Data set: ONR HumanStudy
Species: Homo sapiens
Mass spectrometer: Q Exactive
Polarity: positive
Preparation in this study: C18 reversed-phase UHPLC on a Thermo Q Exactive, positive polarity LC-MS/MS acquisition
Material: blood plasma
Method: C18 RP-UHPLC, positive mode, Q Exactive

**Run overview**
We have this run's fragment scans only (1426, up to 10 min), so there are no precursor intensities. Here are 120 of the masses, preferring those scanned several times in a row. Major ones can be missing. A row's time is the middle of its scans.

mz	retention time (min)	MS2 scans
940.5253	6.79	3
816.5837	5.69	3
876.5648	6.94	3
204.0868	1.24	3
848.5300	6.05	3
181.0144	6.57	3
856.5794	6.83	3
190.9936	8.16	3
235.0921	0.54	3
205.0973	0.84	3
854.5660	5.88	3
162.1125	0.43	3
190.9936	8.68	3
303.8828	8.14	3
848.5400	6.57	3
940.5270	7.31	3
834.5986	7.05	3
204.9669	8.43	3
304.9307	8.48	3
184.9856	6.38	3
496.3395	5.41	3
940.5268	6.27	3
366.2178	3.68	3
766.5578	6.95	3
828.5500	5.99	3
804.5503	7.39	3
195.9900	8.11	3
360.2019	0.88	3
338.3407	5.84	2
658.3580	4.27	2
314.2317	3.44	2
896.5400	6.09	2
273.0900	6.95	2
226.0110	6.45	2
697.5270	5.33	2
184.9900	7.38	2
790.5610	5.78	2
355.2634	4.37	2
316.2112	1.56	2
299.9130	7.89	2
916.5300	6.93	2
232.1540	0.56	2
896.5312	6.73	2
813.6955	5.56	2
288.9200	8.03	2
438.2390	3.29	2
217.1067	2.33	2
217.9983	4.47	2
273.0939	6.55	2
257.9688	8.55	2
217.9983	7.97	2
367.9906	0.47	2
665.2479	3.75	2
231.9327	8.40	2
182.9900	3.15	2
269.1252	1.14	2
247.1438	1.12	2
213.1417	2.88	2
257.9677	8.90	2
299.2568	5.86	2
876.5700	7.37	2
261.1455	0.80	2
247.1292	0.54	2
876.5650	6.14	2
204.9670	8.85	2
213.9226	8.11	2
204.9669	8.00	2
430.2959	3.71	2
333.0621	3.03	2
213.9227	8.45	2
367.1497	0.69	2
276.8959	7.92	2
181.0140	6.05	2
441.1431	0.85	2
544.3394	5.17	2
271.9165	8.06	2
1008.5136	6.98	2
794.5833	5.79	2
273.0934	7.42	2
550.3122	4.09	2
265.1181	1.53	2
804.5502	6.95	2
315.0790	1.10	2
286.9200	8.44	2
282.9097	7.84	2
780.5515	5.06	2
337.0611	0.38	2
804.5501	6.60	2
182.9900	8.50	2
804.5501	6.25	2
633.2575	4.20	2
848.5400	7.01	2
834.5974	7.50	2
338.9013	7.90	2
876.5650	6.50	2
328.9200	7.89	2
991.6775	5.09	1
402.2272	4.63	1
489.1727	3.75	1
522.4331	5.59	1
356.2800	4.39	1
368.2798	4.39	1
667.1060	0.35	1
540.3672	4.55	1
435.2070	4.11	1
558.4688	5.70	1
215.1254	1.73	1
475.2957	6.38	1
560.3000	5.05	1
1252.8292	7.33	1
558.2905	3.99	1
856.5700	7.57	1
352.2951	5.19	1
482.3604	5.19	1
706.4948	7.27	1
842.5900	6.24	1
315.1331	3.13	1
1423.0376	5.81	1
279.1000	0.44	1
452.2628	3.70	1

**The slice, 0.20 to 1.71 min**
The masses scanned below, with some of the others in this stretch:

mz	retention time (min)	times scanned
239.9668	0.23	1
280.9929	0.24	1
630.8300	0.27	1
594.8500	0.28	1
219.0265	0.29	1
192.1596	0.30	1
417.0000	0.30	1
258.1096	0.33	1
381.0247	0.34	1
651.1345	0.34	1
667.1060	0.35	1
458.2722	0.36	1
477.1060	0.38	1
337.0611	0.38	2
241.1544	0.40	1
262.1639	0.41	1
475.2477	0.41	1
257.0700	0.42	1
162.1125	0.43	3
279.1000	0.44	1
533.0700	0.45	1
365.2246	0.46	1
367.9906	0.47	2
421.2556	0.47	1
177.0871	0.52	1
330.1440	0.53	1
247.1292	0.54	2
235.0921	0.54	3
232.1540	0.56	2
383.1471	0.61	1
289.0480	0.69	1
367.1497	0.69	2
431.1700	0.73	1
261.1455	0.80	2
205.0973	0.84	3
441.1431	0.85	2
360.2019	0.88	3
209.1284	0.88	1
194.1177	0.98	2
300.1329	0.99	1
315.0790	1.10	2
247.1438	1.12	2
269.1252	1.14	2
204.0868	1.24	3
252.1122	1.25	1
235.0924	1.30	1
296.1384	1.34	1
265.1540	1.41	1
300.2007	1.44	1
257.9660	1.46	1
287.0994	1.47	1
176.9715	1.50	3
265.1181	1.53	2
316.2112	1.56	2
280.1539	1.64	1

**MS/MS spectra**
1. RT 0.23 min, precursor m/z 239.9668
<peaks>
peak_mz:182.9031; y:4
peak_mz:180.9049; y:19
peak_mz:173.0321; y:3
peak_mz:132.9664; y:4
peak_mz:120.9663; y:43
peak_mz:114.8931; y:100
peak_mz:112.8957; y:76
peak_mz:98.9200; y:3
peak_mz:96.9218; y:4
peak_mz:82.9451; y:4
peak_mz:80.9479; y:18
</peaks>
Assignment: Likely inorganic or metal-containing ion.

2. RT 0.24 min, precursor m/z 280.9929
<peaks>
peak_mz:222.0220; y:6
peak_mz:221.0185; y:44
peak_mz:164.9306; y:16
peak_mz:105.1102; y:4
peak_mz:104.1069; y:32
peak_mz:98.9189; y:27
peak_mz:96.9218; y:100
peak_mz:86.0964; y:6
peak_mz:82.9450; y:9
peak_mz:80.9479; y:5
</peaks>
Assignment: Unassigned.

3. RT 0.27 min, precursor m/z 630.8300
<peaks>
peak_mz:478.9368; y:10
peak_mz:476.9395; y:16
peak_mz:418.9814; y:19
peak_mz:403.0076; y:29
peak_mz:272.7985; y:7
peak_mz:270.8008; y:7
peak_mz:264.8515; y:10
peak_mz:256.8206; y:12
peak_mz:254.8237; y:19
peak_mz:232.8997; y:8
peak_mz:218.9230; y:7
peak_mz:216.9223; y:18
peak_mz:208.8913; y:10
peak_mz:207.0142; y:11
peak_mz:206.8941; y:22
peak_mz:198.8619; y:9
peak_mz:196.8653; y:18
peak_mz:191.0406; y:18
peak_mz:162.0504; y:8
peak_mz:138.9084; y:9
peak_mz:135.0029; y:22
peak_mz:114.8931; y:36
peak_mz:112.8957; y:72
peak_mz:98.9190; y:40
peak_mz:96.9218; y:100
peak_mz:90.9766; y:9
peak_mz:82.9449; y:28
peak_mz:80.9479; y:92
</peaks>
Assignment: Likely inorganic or metal-containing ion.

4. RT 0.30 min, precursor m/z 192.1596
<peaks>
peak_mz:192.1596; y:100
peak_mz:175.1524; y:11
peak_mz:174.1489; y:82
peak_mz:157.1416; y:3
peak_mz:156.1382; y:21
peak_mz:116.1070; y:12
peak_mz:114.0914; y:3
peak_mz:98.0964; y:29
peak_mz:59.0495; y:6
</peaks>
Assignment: Putatively Triisopropanolamine (C9H21NO3, [M+H]+): CC(O)CN(CC(C)O)CC(C)O.
Peak formulas, by exact mass: 192.1596 = C9H22NO3+ (precursor) | 174.1489 = C9H20NO2+ | 156.1382 = C9H18NO+ | 116.1070 = C6H14NO+ | 114.0914 = C6H12NO+ | 98.0964 = C6H12N+ | 59.0495 = C3H7O+

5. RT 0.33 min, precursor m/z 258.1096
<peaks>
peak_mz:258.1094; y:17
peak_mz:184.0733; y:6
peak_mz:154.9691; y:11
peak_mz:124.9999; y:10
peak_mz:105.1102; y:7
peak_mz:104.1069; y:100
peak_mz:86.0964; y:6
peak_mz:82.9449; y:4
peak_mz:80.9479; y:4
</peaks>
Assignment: [M]+ of Glycero-3-phosphocholine (C8H21NO6P); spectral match. C[N+](C)(C)CCOP(=O)(O)OCC(O)CO. Compound class: Lipids and lipid-like molecules / Glycerophospholipids.
Peak formulas, by exact mass: 258.1094 = C8H21NO6P+ (precursor) | 184.0733 = C5H15NO4P+ | 124.9999 = C2H6O4P+ | 104.1069 = C5H14NO+ | 86.0964 = C5H12N+

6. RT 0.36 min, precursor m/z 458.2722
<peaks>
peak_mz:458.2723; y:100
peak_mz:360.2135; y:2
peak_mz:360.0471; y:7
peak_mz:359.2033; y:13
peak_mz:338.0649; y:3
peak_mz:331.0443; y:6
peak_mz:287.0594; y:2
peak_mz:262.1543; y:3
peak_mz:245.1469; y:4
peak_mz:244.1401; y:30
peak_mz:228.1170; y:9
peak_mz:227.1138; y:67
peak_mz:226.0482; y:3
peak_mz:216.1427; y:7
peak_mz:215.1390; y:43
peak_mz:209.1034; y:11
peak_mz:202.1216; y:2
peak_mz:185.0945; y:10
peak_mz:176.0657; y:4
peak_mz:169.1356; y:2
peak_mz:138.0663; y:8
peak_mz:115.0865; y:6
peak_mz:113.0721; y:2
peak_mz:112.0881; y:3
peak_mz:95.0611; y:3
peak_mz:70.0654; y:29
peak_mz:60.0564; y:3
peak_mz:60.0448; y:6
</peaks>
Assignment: Likely formula C19H35N7O6 ([M+H]+, ion C19H36N7O6+). Likely class: Polypeptides.
Candidates for C19H35N7O6 [M+H]+, with the chance of each: CC(C)C(NC(=O)C1CCCN1C(=O)C(CCCNC(=N)N)NC(=O)C(N)CO)C(=O)O (in silico) (0.20) | not listed (0.80)
Peak formulas, by exact mass: 458.2723 = C19H36N7O6+ (precursor) | 359.2033 = C14H27N6O5+ | 262.1543 = C14H20N3O2+ | 244.1401 = C9H18N5O3+ | 227.1138 = C9H15N4O3+ | 215.1390 = C10H19N2O3+ | 209.1034 = C9H13N4O2+ | 185.0945 = C11H11N3+• | 176.0657 = C5H10N3O4+ | 138.0663 = C6H8N3O+ | 115.0865 = C5H11N2O+ | 95.0611 = C5H7N2+ | 70.0654 = C4H8N+ | 60.0448 = C2H6NO+

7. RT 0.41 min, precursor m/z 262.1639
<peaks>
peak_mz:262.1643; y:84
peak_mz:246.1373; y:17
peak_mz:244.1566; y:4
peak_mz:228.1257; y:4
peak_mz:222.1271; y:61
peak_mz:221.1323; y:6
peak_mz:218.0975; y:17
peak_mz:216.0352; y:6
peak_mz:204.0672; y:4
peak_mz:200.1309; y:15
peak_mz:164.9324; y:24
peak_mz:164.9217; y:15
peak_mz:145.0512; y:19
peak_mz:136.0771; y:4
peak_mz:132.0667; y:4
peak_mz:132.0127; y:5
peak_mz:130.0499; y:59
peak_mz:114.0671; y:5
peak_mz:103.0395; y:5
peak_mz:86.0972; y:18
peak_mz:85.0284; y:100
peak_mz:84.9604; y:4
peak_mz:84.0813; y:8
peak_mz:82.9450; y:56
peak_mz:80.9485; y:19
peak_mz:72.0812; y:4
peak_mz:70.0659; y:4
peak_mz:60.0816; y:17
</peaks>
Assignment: Fragments are those of a acylcarnitine. Mass fits CAR 5:0;O, C12H23NO5, as [M+H]+.
Peak formulas, by exact mass: 262.1643 = C12H24NO5+ (precursor) | 130.0499 = C5H8NO3+ | 103.0395 = C4H7O3+ | 86.0972 = C5H12N+ | 85.0284 = C4H5O2+ | 84.0813 = C5H10N+ | 60.0816 = C3H10N+

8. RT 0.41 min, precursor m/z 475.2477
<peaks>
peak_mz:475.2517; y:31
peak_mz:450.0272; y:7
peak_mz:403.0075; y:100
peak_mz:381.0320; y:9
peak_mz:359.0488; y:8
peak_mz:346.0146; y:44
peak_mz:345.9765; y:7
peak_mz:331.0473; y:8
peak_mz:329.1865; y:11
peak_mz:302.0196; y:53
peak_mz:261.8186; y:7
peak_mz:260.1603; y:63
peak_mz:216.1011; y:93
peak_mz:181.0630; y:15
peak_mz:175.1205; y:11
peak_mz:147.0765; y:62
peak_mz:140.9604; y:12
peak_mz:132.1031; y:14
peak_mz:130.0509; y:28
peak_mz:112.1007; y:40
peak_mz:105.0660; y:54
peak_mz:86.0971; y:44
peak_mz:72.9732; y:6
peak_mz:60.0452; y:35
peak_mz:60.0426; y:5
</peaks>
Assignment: Low-mass fragments fit 86.0971 C5H12N+, 60.0452 C2H6NO+. Possible markers: 86.0971 (leucine or isoleucine immonium).

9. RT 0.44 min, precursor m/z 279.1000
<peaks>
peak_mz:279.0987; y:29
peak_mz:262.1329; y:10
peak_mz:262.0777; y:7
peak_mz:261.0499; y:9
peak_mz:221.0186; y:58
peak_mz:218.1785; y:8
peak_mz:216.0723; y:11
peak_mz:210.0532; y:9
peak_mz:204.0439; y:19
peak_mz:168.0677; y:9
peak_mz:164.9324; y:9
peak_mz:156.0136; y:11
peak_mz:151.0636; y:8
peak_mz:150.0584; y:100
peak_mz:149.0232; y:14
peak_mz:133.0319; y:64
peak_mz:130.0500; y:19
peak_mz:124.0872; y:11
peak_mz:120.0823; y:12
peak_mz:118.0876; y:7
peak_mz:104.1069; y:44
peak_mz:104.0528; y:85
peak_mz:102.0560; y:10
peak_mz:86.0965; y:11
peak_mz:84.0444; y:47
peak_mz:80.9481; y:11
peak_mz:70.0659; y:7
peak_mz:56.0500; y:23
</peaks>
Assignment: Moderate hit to gamma-Glutamylmethionine, OC(=O)C(N)CCC(=O)NC(CCSC)C(=O)O; C10H18N2O5S as [M+H]+. The formula is firmer than the structure. Belongs to Organic acids and derivatives > Carboxylic acids and derivatives.
Peak formulas, by exact mass: 279.0987 = C10H19N2O5S+ (precursor) | 168.0677 = C5H14NO3S+ | 150.0584 = C5H12NO2S+ | 133.0319 = C5H9O2S+ | 130.0500 = C5H8NO3+ | 104.0528 = C4H10NS+ | 102.0560 = C4H8NO2+ | 84.0444 = C4H6NO+ | 56.0500 = C3H6N+

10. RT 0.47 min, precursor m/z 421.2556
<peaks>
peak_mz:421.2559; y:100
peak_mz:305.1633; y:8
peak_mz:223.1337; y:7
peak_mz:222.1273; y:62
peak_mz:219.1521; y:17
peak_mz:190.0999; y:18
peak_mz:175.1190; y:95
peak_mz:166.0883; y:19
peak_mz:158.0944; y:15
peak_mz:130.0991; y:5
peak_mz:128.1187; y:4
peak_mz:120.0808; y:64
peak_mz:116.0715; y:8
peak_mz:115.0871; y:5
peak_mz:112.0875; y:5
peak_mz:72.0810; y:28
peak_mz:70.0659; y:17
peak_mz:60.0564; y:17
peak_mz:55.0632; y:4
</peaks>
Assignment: Tentatively Val-Phe-Arg, CC(C)C(N)C(=O)NC(Cc1ccccc1)C(=O)NC(CCCN=C(N)N)C(=O)O or a related isomer (C20H32N6O4, [M+H]+). Likely class: Polypeptides.
Peak formulas, by exact mass: 421.2559 = C20H33N6O4+ (precursor) | 223.1337 = C13H19O3+ | 222.1273 = C16H16N+ | 190.0999 = C12H14O2+• | 175.1190 = C6H15N4O2+ | 120.0808 = C8H10N+ | 116.0715 = C5H10NO2+ | 115.0871 = C5H11N2O+ | 112.0875 = C5H10N3+ | 72.0810 = C4H10N+ | 70.0659 = C4H8N+

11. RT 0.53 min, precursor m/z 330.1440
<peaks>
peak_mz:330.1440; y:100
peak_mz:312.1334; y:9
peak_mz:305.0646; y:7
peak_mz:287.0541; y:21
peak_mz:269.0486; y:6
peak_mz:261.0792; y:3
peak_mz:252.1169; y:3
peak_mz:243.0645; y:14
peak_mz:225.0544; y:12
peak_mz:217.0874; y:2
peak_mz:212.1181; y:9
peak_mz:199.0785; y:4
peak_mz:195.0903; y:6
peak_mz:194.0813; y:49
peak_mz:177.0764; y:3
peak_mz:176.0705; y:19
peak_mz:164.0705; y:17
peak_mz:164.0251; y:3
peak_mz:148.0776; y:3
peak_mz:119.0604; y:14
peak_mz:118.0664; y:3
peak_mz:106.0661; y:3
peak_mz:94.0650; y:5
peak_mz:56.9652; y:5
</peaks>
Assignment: Tentative composition C17H20N3O4+.
Peak formulas, by exact mass: 330.1440 = C17H20N3O4+ (precursor) | 312.1334 = C17H18N3O3+ | 243.0645 = C14H11O4+ | 225.0544 = C14H9O3+ | 212.1181 = C13H14N3+ | 195.0903 = C13H11N2+ | 194.0813 = C10H12NO3+ | 176.0705 = C10H10NO2+ | 164.0705 = C9H10NO2+ | 119.0604 = C7H7N2+ | 106.0661 = C7H8N+ | 94.0650 = C6H8N+

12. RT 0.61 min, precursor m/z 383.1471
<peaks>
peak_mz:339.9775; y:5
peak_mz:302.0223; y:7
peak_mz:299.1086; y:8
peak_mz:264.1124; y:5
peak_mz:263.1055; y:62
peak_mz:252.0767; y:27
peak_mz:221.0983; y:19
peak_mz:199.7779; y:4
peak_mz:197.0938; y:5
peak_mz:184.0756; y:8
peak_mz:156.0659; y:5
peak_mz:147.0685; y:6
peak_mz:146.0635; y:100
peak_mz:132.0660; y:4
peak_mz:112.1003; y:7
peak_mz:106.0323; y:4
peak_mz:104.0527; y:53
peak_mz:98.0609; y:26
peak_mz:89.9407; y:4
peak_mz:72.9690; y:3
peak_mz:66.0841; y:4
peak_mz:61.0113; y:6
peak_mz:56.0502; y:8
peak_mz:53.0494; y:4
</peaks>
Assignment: Low-mass fragments fit 98.0609 C5H8NO+, 56.0502 C3H6N+.

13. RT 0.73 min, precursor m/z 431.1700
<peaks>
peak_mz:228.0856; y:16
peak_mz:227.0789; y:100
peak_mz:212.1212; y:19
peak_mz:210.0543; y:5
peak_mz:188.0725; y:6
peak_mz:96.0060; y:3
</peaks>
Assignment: Composition C22H24N4NaO4+; not identified further.
Peak formulas, by exact mass: 210.0543 = C13H8NO2+

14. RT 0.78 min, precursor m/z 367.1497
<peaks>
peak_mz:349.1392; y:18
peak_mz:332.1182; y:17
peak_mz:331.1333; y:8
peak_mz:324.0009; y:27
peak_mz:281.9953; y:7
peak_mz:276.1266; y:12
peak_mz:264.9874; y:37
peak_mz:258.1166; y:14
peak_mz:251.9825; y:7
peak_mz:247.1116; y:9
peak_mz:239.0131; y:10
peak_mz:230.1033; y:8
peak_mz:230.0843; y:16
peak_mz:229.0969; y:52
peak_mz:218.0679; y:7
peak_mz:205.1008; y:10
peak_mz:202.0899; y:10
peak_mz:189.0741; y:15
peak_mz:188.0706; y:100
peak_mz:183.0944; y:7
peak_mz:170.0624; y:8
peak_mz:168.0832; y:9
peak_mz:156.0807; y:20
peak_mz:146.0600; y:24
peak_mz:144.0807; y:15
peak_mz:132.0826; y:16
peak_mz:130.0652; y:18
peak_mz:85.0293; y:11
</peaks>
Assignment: Likely 1-beta-D-Glucopyranosyl-L-tryptophan, NC(Cc1cn(C2OC(CO)C(O)C(O)C2O)c2ccccc12)C(=O)O or a close isomer (C17H22N2O7, [M+H]+).
Peak formulas, by exact mass: 349.1392 = C17H21N2O6+ | 230.1033 = C10H16NO5+ | 230.0843 = C16H10N2+• | 229.0969 = C13H13N2O2+ | 205.1008 = C16H13+ | 188.0706 = C11H10NO2+ | 156.0807 = C11H10N+ | 146.0600 = C9H8NO+ | 144.0807 = C10H10N+ | 130.0652 = C9H8N+ | 85.0293 = C4H5O2+

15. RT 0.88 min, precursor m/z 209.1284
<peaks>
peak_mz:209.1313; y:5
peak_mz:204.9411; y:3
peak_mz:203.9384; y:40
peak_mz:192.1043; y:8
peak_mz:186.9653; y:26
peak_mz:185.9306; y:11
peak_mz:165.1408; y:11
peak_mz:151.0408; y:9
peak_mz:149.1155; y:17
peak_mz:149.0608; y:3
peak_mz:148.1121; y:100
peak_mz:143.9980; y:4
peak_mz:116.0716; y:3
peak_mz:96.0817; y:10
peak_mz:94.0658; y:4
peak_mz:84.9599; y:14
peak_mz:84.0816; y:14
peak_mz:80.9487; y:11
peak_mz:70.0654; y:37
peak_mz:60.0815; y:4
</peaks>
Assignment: Composition C11H17N2O2+; not identified further.
Peak formulas, by exact mass: 148.1121 = C10H14N+ | 96.0817 = C6H10N+ | 94.0658 = C6H8N+ | 84.0816 = C5H10N+ | 70.0654 = C4H8N+

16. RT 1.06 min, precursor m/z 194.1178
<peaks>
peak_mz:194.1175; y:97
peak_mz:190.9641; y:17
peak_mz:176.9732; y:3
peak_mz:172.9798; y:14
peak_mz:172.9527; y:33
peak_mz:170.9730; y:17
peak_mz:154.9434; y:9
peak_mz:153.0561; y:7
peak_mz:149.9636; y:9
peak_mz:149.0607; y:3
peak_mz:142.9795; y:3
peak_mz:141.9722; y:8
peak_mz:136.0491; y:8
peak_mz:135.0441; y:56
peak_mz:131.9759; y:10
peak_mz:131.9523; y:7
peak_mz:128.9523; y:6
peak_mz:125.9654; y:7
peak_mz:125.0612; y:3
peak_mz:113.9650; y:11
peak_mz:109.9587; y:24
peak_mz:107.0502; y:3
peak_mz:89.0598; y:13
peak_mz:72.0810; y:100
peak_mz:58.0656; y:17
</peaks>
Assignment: Likely formula C11H15NO2 ([M+H]+, ion C11H16NO2+).
Peak formulas, by exact mass: 194.1175 = C11H16NO2+ (precursor) | 135.0441 = C8H7O2+ | 72.0810 = C4H10N+ | 58.0656 = C3H8N+

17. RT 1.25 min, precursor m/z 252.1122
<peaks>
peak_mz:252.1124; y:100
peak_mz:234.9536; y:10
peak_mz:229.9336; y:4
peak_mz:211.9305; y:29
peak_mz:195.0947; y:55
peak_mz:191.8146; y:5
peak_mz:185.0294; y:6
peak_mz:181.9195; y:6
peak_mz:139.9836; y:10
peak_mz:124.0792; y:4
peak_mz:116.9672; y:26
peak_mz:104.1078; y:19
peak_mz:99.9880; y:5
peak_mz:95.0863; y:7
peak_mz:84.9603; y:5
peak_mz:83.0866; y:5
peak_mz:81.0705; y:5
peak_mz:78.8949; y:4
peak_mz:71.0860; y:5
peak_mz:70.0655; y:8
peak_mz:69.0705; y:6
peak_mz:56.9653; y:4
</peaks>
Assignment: Low-mass fragments fit 104.1078 C5H14NO+, 95.0863 C7H11+, 83.0866 C6H11+, 81.0705 C6H9+, 71.0860 C5H11+, 70.0655 C4H8N+, 69.0705 C5H9+. Possible markers: 104.1078 (choline), 70.0655 (proline immonium).

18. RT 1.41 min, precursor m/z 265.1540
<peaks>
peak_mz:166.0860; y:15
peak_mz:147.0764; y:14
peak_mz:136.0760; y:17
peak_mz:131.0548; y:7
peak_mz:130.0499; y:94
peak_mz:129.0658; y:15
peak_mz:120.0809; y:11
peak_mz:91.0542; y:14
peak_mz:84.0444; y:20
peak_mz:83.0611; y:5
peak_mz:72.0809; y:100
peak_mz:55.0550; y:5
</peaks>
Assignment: Likely Valylphenylalanine, CC(C)C(N)C(=O)NC(Cc1ccccc1)C(=O)O or a close isomer (C14H20N2O3, [M+H]+). Likely class: Carboxylic acids and derivatives.
Peak formulas, by exact mass: 166.0860 = C9H12NO2+ | 147.0764 = C5H11N2O3+ | 136.0760 = C8H10NO+ | 130.0499 = C5H8NO3+ | 129.0658 = C5H9N2O2+ | 120.0809 = C8H10N+ | 91.0542 = C7H7+ | 84.0444 = C4H6NO+ | 83.0611 = C4H7N2+ | 72.0809 = C4H10N+ | 55.0550 = C4H7+

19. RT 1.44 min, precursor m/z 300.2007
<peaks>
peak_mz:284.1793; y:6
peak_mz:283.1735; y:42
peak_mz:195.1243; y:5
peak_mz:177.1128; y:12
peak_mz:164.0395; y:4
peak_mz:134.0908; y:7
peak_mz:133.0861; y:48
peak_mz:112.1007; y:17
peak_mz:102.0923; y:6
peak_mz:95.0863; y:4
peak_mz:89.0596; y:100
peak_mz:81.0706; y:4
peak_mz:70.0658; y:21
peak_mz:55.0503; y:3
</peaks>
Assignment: Composition C12H30NO7+; not identified further. Likely class: Organooxygen compounds.
Peak formulas, by exact mass: 283.1735 = C12H27O7+ | 133.0861 = C6H13O3+ | 89.0596 = C4H9O2+ | 81.0706 = C6H9+

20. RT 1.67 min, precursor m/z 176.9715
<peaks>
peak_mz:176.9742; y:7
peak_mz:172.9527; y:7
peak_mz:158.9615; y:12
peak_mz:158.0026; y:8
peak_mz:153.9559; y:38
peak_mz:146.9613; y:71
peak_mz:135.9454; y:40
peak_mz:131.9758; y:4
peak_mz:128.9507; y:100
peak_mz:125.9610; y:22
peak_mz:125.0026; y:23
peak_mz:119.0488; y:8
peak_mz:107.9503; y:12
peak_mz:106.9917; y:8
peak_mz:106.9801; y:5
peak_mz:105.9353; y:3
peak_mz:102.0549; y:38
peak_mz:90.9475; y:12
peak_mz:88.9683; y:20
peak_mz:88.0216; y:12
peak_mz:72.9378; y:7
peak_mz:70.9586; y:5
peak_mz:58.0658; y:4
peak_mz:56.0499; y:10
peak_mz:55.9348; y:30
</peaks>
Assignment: Likely inorganic or metal-containing ion.

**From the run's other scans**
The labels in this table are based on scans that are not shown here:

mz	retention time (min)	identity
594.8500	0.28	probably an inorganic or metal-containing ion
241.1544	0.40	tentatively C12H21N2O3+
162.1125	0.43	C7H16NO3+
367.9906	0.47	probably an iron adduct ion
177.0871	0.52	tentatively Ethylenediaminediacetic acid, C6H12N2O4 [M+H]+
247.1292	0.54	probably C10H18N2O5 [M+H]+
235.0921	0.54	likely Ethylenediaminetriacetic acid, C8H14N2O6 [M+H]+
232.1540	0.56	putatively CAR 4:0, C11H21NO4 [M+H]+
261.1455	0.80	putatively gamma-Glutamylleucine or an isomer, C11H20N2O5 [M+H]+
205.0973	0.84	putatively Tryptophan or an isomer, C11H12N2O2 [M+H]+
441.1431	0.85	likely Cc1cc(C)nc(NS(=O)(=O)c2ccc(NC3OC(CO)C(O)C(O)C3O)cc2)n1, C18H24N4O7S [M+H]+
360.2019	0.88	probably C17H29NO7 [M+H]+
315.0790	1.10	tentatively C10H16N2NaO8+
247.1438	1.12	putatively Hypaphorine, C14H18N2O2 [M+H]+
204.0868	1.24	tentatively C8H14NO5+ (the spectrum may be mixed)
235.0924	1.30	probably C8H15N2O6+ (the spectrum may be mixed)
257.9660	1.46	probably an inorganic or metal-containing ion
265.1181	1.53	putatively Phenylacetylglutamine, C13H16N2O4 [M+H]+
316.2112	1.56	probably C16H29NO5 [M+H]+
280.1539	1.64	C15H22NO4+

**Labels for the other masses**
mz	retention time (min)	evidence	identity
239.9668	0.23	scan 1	probably an inorganic or metal-containing ion
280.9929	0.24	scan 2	unknown
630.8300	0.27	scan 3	probably an inorganic or metal-containing ion
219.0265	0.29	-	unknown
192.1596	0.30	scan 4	putatively Triisopropanolamine, C9H21NO3 [M+H]+, usually a lab contaminant
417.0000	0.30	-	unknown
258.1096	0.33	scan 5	putatively Glycero-3-phosphocholine, C8H21NO6P [M]+
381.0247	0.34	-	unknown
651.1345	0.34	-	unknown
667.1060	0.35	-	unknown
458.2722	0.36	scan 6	probably C19H35N7O6 [M+H]+
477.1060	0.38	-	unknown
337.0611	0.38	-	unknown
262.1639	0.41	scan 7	CAR 5:0;O, C12H23NO5 [M+H]+
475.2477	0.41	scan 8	unknown
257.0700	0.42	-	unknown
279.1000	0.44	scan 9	tentatively gamma-Glutamylmethionine or an isomer, C10H18N2O5S [M+H]+
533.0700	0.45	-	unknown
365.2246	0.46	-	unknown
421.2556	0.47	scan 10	tentatively Val-Phe-Arg or an isomer, C20H32N6O4 [M+H]+
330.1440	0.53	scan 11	tentatively C17H20N3O4+
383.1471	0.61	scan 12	unknown
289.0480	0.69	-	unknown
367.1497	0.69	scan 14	likely 1-beta-D-Glucopyranosyl-L-tryptophan or an isomer, C17H22N2O7 [M+H]+
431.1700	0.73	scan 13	C22H24N4NaO4+
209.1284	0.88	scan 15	C11H17N2O2+
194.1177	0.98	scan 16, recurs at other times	probably C11H15NO2 [M+H]+ (perhaps background, or a peak's tail)
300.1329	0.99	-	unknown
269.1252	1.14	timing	probably [M+Na]+ of the molecule that gives 247.1438 (putatively Hypaphorine)
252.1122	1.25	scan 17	unknown
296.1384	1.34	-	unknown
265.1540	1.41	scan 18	likely Valylphenylalanine or an isomer, C14H20N2O3 [M+H]+
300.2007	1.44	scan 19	C12H30NO7+
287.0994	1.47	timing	probably [M+Na]+ of the molecule that gives 265.1181 (putatively Phenylacetylglutamine)
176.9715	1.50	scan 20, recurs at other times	probably an inorganic or metal-containing ion (perhaps background, or a peak's tail)

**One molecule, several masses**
- At 1.12 min, 2 masses probably come from one molecule, putatively Hypaphorine (C14H18N2O2): 247.1438 [M+H]+ and 269.1252 [M+Na]+.
- At 1.53 min, 2 masses probably come from one molecule, putatively Phenylacetylglutamine (C13H16N2O4): 265.1181 [M+H]+ and 287.0994 [M+Na]+.